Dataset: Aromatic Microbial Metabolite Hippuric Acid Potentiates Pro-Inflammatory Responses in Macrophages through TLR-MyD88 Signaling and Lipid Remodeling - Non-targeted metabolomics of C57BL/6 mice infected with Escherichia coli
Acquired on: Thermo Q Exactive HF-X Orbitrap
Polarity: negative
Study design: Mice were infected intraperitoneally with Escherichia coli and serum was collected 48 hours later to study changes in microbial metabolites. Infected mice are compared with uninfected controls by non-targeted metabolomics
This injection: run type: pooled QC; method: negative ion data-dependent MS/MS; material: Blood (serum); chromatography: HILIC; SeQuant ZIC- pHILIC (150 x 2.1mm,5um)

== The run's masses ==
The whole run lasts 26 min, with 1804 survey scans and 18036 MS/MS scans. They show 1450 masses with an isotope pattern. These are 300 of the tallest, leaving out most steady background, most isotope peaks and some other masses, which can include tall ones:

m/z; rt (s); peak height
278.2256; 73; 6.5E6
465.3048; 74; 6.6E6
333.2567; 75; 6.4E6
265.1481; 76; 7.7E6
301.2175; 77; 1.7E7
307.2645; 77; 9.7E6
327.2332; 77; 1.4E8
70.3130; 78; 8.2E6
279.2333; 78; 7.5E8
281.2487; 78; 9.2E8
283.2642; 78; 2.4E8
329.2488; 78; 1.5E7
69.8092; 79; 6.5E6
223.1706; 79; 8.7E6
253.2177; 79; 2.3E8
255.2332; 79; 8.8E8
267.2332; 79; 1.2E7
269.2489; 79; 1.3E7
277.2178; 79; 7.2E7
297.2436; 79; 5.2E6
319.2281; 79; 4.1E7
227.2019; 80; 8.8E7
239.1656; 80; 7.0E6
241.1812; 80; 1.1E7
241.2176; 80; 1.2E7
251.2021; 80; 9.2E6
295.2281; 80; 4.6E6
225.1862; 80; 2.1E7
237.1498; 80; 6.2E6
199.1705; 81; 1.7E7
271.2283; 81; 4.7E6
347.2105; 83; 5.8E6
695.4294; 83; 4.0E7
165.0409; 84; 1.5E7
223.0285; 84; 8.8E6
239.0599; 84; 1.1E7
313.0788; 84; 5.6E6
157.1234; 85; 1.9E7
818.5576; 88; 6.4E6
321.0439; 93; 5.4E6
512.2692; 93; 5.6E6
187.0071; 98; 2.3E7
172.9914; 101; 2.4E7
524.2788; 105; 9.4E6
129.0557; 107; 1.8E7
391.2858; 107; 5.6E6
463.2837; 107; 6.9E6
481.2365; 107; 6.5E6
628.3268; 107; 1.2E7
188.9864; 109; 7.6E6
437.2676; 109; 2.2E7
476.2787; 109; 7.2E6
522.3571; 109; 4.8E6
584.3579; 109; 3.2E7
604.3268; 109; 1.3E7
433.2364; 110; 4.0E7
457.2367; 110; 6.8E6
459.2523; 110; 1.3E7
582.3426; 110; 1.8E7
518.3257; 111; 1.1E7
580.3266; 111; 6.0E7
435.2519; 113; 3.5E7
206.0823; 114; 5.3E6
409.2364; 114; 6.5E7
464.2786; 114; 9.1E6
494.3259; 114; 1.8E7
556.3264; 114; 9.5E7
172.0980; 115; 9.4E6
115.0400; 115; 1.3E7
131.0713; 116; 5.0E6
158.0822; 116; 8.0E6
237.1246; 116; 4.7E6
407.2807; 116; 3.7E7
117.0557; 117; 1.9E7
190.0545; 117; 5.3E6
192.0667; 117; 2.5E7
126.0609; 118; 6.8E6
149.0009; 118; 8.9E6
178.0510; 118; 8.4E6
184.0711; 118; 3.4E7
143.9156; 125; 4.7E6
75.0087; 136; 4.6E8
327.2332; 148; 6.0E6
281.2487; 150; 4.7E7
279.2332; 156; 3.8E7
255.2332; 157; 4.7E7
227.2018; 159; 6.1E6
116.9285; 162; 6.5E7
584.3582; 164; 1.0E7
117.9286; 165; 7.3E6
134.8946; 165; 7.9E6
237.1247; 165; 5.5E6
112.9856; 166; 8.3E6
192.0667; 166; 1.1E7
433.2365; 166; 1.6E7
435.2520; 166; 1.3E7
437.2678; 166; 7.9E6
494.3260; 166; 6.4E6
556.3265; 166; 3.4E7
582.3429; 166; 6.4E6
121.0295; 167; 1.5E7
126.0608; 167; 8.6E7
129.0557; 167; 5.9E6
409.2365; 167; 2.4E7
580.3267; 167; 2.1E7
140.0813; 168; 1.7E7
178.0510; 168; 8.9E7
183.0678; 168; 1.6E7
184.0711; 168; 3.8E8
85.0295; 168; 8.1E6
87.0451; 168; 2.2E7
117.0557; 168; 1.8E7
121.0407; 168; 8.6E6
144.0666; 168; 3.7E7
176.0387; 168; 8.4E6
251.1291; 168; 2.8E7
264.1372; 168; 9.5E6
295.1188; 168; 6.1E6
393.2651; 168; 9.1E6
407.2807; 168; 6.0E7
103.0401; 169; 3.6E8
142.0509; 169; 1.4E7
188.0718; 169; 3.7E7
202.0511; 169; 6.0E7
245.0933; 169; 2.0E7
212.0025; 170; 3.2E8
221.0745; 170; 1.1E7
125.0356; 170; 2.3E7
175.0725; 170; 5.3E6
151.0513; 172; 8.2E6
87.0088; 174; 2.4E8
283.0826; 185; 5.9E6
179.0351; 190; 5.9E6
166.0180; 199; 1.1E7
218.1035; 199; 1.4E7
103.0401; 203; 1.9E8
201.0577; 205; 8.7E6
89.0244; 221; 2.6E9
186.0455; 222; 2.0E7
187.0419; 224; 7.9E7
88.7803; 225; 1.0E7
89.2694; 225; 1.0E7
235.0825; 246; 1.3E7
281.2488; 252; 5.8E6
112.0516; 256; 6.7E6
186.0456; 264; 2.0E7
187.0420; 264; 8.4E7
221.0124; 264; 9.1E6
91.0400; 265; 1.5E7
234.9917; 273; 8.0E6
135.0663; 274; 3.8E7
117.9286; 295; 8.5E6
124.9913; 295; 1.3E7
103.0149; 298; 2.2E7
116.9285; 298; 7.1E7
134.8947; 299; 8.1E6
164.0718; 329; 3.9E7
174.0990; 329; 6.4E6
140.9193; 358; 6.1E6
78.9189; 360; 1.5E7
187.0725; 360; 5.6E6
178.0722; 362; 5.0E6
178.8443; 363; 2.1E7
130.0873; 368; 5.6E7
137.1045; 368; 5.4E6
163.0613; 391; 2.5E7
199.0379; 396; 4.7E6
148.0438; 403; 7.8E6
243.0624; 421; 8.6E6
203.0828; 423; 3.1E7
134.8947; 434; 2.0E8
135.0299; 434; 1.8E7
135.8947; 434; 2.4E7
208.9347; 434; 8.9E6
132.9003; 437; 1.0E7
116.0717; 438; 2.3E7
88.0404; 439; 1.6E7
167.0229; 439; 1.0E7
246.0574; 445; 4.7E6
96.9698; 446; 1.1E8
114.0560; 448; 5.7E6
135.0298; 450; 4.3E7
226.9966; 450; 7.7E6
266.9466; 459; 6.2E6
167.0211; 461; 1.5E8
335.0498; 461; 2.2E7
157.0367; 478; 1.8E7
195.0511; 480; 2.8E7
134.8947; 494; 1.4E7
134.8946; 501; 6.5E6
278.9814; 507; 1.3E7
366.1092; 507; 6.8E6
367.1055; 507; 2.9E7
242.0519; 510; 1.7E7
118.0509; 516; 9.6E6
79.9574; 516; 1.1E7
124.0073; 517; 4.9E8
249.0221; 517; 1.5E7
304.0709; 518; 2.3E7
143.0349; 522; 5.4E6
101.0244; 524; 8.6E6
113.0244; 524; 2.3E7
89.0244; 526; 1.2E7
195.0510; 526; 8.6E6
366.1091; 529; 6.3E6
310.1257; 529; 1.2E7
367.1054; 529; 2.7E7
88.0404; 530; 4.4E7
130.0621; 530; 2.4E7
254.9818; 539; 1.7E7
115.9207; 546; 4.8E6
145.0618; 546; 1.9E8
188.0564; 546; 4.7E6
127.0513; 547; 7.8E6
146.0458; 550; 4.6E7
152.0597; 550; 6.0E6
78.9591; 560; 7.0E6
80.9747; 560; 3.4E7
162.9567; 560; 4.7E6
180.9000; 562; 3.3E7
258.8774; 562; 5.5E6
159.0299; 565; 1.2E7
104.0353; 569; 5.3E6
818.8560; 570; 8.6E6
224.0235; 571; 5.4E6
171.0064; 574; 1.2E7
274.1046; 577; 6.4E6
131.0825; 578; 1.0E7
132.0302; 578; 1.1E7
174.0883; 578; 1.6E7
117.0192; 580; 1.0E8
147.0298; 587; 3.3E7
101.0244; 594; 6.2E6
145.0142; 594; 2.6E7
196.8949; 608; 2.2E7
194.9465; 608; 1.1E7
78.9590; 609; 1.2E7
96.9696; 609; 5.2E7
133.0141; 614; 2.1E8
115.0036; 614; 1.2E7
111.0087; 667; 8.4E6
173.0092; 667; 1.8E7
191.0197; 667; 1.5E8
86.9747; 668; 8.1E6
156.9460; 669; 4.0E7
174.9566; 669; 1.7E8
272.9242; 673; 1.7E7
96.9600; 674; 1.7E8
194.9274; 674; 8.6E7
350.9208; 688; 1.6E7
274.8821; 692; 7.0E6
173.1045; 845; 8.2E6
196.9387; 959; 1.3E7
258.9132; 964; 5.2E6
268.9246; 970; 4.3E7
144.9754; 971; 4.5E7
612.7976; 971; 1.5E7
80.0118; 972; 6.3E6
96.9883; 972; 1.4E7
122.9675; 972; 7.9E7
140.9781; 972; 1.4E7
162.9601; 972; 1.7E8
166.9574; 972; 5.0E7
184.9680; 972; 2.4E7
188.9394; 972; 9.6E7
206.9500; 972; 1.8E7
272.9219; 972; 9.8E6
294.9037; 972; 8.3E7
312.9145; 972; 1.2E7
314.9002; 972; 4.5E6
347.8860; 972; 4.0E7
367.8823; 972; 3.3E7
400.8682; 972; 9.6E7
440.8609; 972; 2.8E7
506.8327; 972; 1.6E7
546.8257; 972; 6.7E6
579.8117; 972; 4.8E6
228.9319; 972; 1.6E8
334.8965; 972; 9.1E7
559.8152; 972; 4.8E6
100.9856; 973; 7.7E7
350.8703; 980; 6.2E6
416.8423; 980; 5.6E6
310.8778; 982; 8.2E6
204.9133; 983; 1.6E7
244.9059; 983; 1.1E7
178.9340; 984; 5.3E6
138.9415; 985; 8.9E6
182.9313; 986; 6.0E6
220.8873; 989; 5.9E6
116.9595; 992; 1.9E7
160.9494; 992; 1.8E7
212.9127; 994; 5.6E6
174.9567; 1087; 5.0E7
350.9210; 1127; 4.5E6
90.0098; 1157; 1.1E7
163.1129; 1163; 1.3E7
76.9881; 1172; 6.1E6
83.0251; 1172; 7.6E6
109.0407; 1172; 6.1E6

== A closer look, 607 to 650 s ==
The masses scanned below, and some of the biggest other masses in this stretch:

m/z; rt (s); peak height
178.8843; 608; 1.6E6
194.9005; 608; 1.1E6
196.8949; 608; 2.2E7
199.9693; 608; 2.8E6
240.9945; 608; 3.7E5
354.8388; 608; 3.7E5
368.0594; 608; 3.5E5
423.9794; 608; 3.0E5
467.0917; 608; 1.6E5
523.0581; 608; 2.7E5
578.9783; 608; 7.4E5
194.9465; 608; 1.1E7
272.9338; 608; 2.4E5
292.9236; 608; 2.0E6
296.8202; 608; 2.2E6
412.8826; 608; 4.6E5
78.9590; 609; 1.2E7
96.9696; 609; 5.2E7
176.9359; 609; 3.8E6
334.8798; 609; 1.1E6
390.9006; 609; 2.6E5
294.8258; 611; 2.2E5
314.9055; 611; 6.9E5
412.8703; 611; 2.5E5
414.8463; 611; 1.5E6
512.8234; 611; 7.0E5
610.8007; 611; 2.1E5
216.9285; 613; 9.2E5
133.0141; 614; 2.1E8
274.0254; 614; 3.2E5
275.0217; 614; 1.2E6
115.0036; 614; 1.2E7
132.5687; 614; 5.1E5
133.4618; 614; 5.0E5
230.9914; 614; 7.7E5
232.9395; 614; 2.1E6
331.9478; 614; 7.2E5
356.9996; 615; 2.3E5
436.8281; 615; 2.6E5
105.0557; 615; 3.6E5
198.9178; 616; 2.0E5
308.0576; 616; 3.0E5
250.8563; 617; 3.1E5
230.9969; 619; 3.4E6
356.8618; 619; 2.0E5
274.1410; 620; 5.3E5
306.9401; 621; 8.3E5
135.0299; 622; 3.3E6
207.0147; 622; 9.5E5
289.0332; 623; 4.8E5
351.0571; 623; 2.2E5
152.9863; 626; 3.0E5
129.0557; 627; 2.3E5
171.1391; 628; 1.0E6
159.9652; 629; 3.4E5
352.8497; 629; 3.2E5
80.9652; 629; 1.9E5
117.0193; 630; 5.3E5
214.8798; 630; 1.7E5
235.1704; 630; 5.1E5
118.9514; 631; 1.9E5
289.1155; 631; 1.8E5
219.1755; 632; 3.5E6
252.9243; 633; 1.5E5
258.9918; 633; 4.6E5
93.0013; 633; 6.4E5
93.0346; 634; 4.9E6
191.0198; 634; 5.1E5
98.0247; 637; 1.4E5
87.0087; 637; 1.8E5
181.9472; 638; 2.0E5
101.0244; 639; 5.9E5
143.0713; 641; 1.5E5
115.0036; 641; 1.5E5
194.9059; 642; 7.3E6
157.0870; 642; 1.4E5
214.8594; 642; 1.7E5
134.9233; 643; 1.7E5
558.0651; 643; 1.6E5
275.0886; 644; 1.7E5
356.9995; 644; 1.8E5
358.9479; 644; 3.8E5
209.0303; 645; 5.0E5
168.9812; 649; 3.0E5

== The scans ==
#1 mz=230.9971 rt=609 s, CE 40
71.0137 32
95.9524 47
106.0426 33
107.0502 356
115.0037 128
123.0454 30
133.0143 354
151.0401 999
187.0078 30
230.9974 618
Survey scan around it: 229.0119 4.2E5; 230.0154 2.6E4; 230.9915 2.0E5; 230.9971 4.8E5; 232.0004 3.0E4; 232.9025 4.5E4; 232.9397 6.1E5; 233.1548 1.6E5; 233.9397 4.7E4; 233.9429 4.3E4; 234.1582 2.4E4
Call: C8H7O6S-; most likely C8H8O6S as [M-H]-. No structure assigned. Estimated probability 0.99. Class: Organic sulfuric acids and derivatives.
Assigned peaks:
m/z 230.9974 C8H7O6S- precursor
m/z 151.0401 C8H7O3-
m/z 133.0143 C4H5O5-
m/z 115.0037 C4H3O4-
m/z 107.0502 C7H7O-

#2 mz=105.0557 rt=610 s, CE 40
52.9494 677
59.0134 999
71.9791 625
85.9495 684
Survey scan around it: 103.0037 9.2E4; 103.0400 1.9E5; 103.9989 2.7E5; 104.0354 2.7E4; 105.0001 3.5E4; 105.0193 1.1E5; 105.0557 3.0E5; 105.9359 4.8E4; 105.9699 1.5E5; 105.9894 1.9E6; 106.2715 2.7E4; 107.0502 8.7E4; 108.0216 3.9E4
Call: C4H9O3-; most likely C4H10O3 as [M-H]-. No structure assigned. Much of the strong signal is not assigned to this ion.

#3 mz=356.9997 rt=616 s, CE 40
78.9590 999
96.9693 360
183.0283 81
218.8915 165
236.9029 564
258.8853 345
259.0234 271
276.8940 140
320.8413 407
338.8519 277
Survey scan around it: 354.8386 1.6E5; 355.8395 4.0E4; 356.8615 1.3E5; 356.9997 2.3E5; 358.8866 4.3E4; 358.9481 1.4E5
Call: C6H15O13P2-; most likely C6H16O13P2 as [M-H]-. No structure assigned. Much of the strong signal is not assigned to this ion.

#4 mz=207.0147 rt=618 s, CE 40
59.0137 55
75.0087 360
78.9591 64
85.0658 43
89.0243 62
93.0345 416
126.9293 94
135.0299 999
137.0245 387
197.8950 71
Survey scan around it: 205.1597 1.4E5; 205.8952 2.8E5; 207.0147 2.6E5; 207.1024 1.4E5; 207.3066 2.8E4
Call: C6H7O8-; most likely C6H8O8 as [M-H]-. No structure assigned. Estimated probability 0.98.
Assigned peaks:
m/z 135.0299 C4H7O5-
m/z 89.0243 C3H5O3-
m/z 75.0087 C2H3O3-
m/z 59.0137 C2H3O2-
Candidates for C6H8O8 [M-H]-, with the chance of each:
3,4-dihydroxy-2-oxalooxybutanoic acid, O=C(O)C(=O)OC(C(=O)O)C(O)CO, p=0.26
none of these, p=0.74

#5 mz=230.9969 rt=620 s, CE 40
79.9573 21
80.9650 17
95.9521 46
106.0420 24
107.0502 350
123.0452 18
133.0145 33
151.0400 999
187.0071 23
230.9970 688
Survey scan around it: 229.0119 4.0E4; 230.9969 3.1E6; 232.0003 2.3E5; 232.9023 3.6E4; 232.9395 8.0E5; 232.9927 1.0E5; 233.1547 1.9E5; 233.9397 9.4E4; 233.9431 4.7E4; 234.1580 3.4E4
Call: C8H7O6S-; most likely C8H8O6S as [M-H]-. No structure assigned. Estimated probability 0.98.
Assigned peaks:
m/z 230.9970 C8H7O6S- precursor
m/z 151.0400 C8H7O3-
m/z 107.0502 C7H7O-
Candidates for C8H8O6S [M-H]-, with the chance of each:
2-[4-(sulfooxy)phenyl]acetic acid, O=C(O)Cc1ccc(OS(=O)(=O)O)cc1, p=0.35
3-Hydroxyphenylaceitic acid sulfate, O=C(O)Cc1cccc(OS(=O)(=O)O)c1, p=0.04
none of these, p=0.61

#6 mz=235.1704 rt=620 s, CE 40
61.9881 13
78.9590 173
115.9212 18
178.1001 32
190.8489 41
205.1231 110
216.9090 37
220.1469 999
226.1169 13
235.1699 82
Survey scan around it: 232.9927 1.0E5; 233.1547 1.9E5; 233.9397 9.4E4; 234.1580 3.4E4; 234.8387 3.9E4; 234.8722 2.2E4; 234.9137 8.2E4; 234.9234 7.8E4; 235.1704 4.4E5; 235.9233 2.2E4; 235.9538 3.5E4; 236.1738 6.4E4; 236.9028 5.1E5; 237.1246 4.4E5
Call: C15H23O2-; most likely C15H24O2 as [M-H]-. No structure assigned. Estimated probability 0.98. Class: Phenols.
Assigned peaks:
m/z 235.1699 C15H23O2- precursor
m/z 220.1469 C14H20O2-•
m/z 205.1231 C13H17O2-
Candidates for C15H24O2 [M-H]-, with the chance of each:
2,6-di-tert-butyl-4-methoxyphenol, COc1cc(C(C)(C)C)c(O)c(C(C)(C)C)c1, p=0.30
2,5-Di-tert-butyl-4-methoxyphenol, COc1cc(C(C)(C)C)c(O)cc1C(C)(C)C, p=0.16
none of these, p=0.54

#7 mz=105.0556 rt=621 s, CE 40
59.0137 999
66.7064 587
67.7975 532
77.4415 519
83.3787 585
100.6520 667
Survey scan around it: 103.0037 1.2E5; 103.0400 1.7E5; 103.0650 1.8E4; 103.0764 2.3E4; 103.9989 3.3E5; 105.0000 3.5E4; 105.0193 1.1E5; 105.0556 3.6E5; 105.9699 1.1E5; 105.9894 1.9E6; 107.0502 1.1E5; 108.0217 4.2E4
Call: Composition C4H9O3-; not identified further. A better scan would help confirm this. Much of the strong signal is not assigned to this ion.

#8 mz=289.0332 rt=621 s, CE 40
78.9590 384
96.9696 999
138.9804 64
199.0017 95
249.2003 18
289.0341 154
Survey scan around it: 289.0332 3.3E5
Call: C7H14O10P-; most likely C7H15O10P as [M-H]-. No structure assigned. Estimated probability 0.99. Class: Organooxygen compounds.
Assigned peaks:
m/z 289.0341 C7H14O10P- precursor
m/z 199.0017 C4H8O7P-
m/z 138.9804 C2H4O5P-
m/z 96.9696 H2O4P-
m/z 78.9590 O3P-
Candidates for C7H15O10P [M-H]-, with the chance of each:
O=CC(O)C(O)C(O)C(O)C(O)COP(=O)(O)O, p=0.11
O=P(O)(O)OCC1OC(O)(CO)C(O)C(O)C1O, p=0.06
none of these, p=0.83

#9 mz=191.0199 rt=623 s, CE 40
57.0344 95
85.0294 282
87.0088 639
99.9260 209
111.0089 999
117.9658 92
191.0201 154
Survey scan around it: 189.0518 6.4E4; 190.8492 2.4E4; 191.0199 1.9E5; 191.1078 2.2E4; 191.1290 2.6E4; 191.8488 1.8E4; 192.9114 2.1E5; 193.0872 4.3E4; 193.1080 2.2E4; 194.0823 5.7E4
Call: Composition C6H7O7-; not identified further. Estimated probability 1.00. Class: Carboxylic acids and derivatives.
Assigned peaks:
m/z 191.0201 C6H7O7- precursor
m/z 111.0089 C5H3O3-
m/z 87.0088 C3H3O3-
m/z 85.0294 C4H5O2-
m/z 57.0344 C3H5O-

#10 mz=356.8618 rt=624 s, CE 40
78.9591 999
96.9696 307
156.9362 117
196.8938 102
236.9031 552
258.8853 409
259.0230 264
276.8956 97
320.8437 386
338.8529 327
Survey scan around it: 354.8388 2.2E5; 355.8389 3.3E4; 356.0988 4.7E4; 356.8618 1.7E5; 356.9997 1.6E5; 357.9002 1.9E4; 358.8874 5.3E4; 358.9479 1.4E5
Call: Likely inorganic or metal-containing ion. Estimated probability 0.65.

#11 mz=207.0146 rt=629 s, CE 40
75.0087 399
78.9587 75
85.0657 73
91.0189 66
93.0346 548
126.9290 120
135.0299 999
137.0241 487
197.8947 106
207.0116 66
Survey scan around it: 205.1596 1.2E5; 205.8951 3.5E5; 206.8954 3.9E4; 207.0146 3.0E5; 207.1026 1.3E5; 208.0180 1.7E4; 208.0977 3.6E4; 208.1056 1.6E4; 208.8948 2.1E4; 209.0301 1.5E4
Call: C6H7O8-; most likely C6H8O8 as [M-H]-. No structure assigned. Estimated probability 0.98.
Assigned peaks:
m/z 135.0299 C4H7O5-
m/z 75.0087 C2H3O3-
Candidates for C6H8O8 [M-H]-, with the chance of each:
3,4-dihydroxy-2-oxalooxybutanoic acid, O=C(O)C(=O)OC(C(=O)O)C(O)CO, p=0.26
none of these, p=0.74

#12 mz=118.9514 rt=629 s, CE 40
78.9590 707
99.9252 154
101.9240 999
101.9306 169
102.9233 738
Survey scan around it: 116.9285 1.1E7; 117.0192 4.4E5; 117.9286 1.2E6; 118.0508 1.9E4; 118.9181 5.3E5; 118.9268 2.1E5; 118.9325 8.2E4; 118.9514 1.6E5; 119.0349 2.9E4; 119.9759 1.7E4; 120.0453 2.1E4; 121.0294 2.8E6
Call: Likely inorganic or metal-containing ion. Estimated probability 0.80. The spectrum may be mixed.

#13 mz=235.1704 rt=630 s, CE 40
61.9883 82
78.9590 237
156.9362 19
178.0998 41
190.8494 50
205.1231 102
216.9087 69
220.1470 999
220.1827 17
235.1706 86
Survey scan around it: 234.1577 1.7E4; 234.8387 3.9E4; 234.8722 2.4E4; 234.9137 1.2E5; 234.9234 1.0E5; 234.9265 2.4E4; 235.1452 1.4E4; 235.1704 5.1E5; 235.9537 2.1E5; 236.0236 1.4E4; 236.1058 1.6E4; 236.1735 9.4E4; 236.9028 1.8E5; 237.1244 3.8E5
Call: C15H23O2-; most likely C15H24O2 as [M-H]-. No structure assigned. Estimated probability 0.97. Class: Phenols.
Assigned peaks:
m/z 235.1706 C15H23O2- precursor
m/z 220.1470 C14H20O2-•
m/z 205.1231 C13H17O2-
Candidates for C15H24O2 [M-H]-, with the chance of each:
2,6-di-tert-butyl-4-methoxyphenol, COc1cc(C(C)(C)C)c(O)c(C(C)(C)C)c1, p=0.30
2,5-Di-tert-butyl-4-methoxyphenol, COc1cc(C(C)(C)C)c(O)cc1C(C)(C)C, p=0.16
none of these, p=0.54

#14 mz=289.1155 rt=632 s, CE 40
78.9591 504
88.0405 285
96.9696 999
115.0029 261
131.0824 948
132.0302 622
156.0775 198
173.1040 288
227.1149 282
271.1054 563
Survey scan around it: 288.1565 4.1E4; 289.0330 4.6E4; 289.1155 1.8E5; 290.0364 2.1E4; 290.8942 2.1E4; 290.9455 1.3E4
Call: [M-H]- of C10H18N4O6, probably Argininosuccinic acid, N=C(NCCCC(N)C(=O)O)NC(CC(=O)O)C(=O)O. Estimated probability 0.75. Class: Carboxylic acids and derivatives.
Assigned peaks:
m/z 271.1054 C10H15N4O5-
m/z 227.1149 C9H15N4O3-
m/z 173.1040 C6H13N4O2- from *NC(=N)NCCCC(N)C(=O)O
m/z 156.0775 C6H10N3O2- from *C(=N)NCCCC(N)C(=O)O
m/z 132.0302 C4H6NO4- from *NC(CC(=O)O)C(=O)O
m/z 131.0824 C5H11N2O2- from *NCCCC(N)C(=O)O
m/z 115.0029 C4H3O4- from *C(CC(=O)O)C(=O)O
m/z 88.0405 C3H6NO2-
Candidates for C10H18N4O6 [M-H]-, with the chance of each:
Argininosuccinic acid, N=C(NCCCC(N)C(=O)O)NC(CC(=O)O)C(=O)O, p=0.80
NC(N)=NCCCC(NC(CC(=O)O)C(=O)O)C(=O)O, p=0.03
none of these, p=0.17

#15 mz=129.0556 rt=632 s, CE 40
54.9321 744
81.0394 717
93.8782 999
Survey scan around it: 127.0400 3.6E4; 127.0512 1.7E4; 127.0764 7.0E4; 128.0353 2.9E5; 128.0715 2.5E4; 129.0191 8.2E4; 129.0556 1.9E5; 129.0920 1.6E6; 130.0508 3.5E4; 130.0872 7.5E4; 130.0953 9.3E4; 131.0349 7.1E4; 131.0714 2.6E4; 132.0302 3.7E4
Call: Best ion formula, uncertain: C6H9O3-. The spectrum may be mixed.

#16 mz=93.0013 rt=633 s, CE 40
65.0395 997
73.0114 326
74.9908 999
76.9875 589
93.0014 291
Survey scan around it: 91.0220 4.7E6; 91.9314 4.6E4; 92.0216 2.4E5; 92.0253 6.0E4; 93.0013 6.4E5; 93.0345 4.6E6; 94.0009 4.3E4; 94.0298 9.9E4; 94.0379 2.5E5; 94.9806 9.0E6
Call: Best ion formula, uncertain: C2H5O2S-. This ion alone may not settle the call. The spectrum may be mixed.

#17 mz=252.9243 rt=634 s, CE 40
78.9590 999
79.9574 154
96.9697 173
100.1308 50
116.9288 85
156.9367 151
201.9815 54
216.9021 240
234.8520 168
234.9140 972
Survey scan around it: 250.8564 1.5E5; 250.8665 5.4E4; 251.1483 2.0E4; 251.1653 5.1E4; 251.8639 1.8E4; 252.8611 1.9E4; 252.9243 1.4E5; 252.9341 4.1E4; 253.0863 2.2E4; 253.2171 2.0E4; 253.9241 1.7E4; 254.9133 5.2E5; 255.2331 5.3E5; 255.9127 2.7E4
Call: Likely inorganic or metal-containing ion. Estimated probability 0.80.

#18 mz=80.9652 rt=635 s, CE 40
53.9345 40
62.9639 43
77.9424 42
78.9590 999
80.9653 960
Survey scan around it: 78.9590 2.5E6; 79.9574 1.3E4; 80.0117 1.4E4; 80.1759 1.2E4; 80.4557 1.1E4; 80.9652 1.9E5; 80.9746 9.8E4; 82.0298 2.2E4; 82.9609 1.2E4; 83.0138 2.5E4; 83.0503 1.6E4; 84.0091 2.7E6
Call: Likely inorganic or metal-containing ion. Estimated probability 0.65.

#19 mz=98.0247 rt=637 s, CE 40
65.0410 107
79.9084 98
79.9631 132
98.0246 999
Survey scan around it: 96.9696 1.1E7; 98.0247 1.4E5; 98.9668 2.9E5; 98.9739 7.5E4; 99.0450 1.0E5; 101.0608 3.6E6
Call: Best ion formula, uncertain: C4H4NO2-.

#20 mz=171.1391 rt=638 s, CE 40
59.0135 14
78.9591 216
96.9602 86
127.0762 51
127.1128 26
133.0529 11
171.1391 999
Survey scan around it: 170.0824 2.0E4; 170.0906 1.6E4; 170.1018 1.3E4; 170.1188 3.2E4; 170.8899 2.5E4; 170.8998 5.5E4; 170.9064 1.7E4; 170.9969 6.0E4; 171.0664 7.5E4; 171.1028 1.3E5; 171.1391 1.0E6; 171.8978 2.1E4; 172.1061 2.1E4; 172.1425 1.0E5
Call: C10H19O2-; most likely C10H20O2 as [M-H]-. No structure assigned.

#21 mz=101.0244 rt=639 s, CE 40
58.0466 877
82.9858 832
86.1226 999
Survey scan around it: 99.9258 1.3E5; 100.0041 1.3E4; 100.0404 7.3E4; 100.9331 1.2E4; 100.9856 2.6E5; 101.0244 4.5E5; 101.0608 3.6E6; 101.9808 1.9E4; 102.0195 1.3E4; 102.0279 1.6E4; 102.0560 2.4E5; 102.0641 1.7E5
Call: Best ion formula, uncertain: C4H5O3-. The spectrum may be mixed.

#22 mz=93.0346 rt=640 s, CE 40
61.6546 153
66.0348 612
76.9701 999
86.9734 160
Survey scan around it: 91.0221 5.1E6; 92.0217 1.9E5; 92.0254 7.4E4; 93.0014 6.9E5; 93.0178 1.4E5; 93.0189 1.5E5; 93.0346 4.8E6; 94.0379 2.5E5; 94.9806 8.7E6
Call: Best ion formula, uncertain: C6H5O-. A better scan would help confirm this. Much of the strong signal is not assigned to this ion.

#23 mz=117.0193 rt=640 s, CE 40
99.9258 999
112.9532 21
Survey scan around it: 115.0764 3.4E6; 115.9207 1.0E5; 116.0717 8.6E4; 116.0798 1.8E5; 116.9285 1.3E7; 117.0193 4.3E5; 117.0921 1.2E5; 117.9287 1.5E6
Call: Best ion formula, uncertain: C4H5O4-. This ion alone may not settle the call. The spectrum may be mixed.

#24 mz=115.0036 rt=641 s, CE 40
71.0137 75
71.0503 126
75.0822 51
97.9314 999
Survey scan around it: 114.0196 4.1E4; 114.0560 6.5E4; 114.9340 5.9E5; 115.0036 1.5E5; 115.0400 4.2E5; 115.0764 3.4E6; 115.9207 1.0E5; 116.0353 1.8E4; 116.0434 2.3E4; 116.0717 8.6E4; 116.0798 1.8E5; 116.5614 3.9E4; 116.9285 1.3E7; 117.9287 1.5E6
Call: C4H3O4-; most likely C4H4O4 as [M-H]-. No structure assigned. The spectrum may be mixed.

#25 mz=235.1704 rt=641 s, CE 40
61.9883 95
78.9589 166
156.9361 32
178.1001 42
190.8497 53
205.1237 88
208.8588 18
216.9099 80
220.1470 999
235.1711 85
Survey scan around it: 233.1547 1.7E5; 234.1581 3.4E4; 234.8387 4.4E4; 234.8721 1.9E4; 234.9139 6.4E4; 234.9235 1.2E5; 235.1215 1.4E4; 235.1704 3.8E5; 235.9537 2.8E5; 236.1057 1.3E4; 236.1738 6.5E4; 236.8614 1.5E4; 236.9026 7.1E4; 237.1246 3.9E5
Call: Tentative formulas, best first: C15H23O2-, score 0.72. Top candidate: [M-H]- of C15H24O2.

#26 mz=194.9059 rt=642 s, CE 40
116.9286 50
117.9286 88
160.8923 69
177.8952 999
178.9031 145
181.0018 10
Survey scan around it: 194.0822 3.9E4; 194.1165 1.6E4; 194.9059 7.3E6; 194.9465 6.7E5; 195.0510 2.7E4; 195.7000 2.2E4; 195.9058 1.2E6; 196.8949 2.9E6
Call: Likely inorganic or metal-containing ion. Estimated probability 0.80.

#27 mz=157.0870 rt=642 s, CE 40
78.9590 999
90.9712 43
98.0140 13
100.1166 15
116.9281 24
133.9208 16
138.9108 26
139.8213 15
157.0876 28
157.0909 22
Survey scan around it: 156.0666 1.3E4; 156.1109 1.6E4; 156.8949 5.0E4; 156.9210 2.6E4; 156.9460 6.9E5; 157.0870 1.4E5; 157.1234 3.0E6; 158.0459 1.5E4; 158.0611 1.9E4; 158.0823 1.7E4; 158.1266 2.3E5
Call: Likely inorganic or metal-containing ion. Estimated probability 0.80. The spectrum may be mixed.

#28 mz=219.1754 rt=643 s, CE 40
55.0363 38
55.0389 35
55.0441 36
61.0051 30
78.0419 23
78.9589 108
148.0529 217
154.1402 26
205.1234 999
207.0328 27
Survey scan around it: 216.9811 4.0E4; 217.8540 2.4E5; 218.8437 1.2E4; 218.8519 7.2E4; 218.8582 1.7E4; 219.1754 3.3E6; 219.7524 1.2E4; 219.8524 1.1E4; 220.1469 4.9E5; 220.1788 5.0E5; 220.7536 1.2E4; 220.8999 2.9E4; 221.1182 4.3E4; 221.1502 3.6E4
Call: Best ion formula, uncertain: C15H23O-. Much of the strong signal is not assigned to this ion.

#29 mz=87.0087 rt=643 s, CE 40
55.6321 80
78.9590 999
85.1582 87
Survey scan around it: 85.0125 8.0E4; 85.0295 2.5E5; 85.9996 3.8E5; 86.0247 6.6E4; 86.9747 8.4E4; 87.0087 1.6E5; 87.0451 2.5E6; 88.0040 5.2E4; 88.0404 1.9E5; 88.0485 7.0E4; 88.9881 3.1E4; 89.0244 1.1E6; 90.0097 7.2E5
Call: Composition C3H3O3-; not identified further. This ion alone may not settle the call. The spectrum may be mixed.

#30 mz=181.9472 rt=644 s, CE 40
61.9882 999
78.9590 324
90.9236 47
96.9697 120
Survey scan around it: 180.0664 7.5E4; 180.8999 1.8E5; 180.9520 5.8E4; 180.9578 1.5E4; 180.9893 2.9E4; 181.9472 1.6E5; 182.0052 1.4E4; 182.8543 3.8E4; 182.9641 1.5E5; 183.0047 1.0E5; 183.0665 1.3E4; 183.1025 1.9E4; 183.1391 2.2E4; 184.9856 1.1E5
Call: Likely inorganic or metal-containing ion. Estimated probability 0.80.

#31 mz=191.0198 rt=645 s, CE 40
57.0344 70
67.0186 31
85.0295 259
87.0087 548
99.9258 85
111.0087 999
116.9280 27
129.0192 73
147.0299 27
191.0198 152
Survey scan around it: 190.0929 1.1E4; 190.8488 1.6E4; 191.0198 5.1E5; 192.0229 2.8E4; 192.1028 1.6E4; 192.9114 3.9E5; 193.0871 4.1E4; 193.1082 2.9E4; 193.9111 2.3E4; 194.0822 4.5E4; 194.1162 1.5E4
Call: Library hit: Citric acid; C6H8O7; [M-H]-; O=C(O)CC(O)(CC(=O)O)C(=O)O. (Carboxylic acids and derivatives).
Assigned peaks:
m/z 191.0198 C6H7O7- precursor
m/z 147.0299 C5H7O5-
m/z 129.0192 C5H5O4-
m/z 111.0087 C5H3O3-
m/z 87.0087 C3H3O3-
m/z 85.0295 C4H5O2-
m/z 67.0186 C4H3O-
m/z 57.0344 C3H5O-

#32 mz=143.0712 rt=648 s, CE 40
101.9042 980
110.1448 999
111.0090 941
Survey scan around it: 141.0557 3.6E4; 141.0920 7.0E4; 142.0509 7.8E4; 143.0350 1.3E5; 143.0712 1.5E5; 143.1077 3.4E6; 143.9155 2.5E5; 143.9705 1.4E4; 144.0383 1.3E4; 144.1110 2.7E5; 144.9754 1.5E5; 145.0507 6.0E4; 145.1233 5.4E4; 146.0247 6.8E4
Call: Best ion formula, uncertain: C7H11O3-. The spectrum may be mixed.

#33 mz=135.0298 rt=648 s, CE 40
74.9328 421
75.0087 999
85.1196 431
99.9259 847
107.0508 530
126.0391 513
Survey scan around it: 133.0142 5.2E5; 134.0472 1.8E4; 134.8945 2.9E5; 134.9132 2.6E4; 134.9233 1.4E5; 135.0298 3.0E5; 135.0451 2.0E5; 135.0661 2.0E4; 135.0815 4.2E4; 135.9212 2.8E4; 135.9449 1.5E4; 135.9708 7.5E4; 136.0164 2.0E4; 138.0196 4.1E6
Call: Best ion formula, uncertain: C4H7O5-. The spectrum may be mixed.

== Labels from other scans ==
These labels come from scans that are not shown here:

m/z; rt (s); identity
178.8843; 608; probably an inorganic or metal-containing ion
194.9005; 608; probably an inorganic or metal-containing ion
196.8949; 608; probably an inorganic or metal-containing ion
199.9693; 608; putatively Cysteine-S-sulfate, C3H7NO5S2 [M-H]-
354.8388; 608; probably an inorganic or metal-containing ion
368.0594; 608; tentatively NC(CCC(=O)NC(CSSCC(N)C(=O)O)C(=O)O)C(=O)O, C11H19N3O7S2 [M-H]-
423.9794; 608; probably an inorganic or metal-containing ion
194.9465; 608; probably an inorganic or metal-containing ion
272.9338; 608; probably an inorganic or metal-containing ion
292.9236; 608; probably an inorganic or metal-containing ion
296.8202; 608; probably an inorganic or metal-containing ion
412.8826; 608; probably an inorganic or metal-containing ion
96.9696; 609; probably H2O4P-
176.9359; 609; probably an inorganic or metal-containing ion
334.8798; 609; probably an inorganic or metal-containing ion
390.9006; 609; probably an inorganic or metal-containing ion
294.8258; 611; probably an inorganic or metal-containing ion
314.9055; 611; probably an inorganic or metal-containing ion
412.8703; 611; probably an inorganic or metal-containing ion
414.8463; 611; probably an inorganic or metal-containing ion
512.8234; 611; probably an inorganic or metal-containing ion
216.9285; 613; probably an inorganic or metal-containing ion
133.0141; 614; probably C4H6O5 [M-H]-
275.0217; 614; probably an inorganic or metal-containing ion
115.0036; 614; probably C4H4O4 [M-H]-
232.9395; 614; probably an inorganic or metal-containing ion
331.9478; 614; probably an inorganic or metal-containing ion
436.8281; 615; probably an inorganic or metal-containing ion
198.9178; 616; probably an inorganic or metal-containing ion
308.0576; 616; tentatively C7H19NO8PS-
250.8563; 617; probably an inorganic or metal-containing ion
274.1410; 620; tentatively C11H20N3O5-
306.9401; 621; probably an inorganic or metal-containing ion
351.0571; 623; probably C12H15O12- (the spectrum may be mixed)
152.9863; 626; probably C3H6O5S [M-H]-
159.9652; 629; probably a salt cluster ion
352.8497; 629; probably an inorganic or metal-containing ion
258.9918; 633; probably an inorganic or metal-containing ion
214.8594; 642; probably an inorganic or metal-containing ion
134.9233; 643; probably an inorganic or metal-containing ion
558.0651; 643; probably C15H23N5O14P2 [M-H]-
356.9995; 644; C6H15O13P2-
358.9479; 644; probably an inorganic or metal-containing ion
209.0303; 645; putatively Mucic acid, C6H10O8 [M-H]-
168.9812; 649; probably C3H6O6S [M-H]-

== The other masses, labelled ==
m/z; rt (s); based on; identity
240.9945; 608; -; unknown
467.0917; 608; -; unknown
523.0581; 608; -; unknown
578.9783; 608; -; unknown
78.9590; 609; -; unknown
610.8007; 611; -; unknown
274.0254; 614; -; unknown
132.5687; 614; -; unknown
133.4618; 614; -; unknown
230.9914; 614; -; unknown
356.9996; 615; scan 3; probably C6H16O13P2 [M-H]- (the spectrum may be mixed)
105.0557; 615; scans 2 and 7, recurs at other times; probably C4H10O3 [M-H]- (the spectrum may be mixed) (perhaps background, or a peak's tail)
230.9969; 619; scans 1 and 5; probably C8H8O6S [M-H]-
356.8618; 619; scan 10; probably an inorganic or metal-containing ion
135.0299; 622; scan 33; tentatively C4H7O5- (the spectrum may be mixed)
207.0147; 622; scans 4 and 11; probably C6H8O8 [M-H]-
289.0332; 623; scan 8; probably C7H15O10P [M-H]-
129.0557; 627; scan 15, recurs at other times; tentatively C6H9O3- (the spectrum may be mixed) (perhaps background, or a peak's tail)
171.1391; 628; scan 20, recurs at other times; probably C10H20O2 [M-H]- (perhaps background, or a peak's tail)
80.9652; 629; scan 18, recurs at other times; probably an inorganic or metal-containing ion (perhaps background, or a peak's tail)
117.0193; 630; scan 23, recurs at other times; tentatively C4H5O4- (the spectrum may be mixed) (perhaps background, or a peak's tail)
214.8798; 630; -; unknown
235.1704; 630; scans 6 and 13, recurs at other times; probably C15H24O2 [M-H]- (perhaps background, or a peak's tail)
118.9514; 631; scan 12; probably an inorganic or metal-containing ion
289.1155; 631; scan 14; likely Argininosuccinic acid, C10H18N4O6 [M-H]-
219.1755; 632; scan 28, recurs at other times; tentatively C15H23O- (the spectrum may be mixed) (perhaps background, or a peak's tail)
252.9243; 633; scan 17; probably an inorganic or metal-containing ion
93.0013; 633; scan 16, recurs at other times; tentatively C2H5O2S- (the spectrum may be mixed) (perhaps background, or a peak's tail)
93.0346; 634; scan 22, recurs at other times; tentatively C6H5O- (the spectrum may be mixed) (perhaps background, or a peak's tail)
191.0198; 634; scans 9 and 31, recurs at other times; putatively Citric acid, C6H8O7 [M-H]- (perhaps background, or a peak's tail)
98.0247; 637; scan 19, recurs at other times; tentatively C4H4NO2- (perhaps background, or a peak's tail)
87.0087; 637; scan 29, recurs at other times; probably C3H3O3- (the spectrum may be mixed) (perhaps background, or a peak's tail)
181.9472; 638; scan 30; probably an inorganic or metal-containing ion
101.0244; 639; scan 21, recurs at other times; tentatively C4H5O3- (the spectrum may be mixed) (perhaps background, or a peak's tail)
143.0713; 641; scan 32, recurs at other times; tentatively C7H11O3- (the spectrum may be mixed) (perhaps background, or a peak's tail)
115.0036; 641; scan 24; probably C4H4O4 [M-H]- (the spectrum may be mixed)
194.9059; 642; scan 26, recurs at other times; probably an inorganic or metal-containing ion (perhaps background, or a peak's tail)
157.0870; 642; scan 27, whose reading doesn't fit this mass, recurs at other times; unknown (perhaps background, or a peak's tail)
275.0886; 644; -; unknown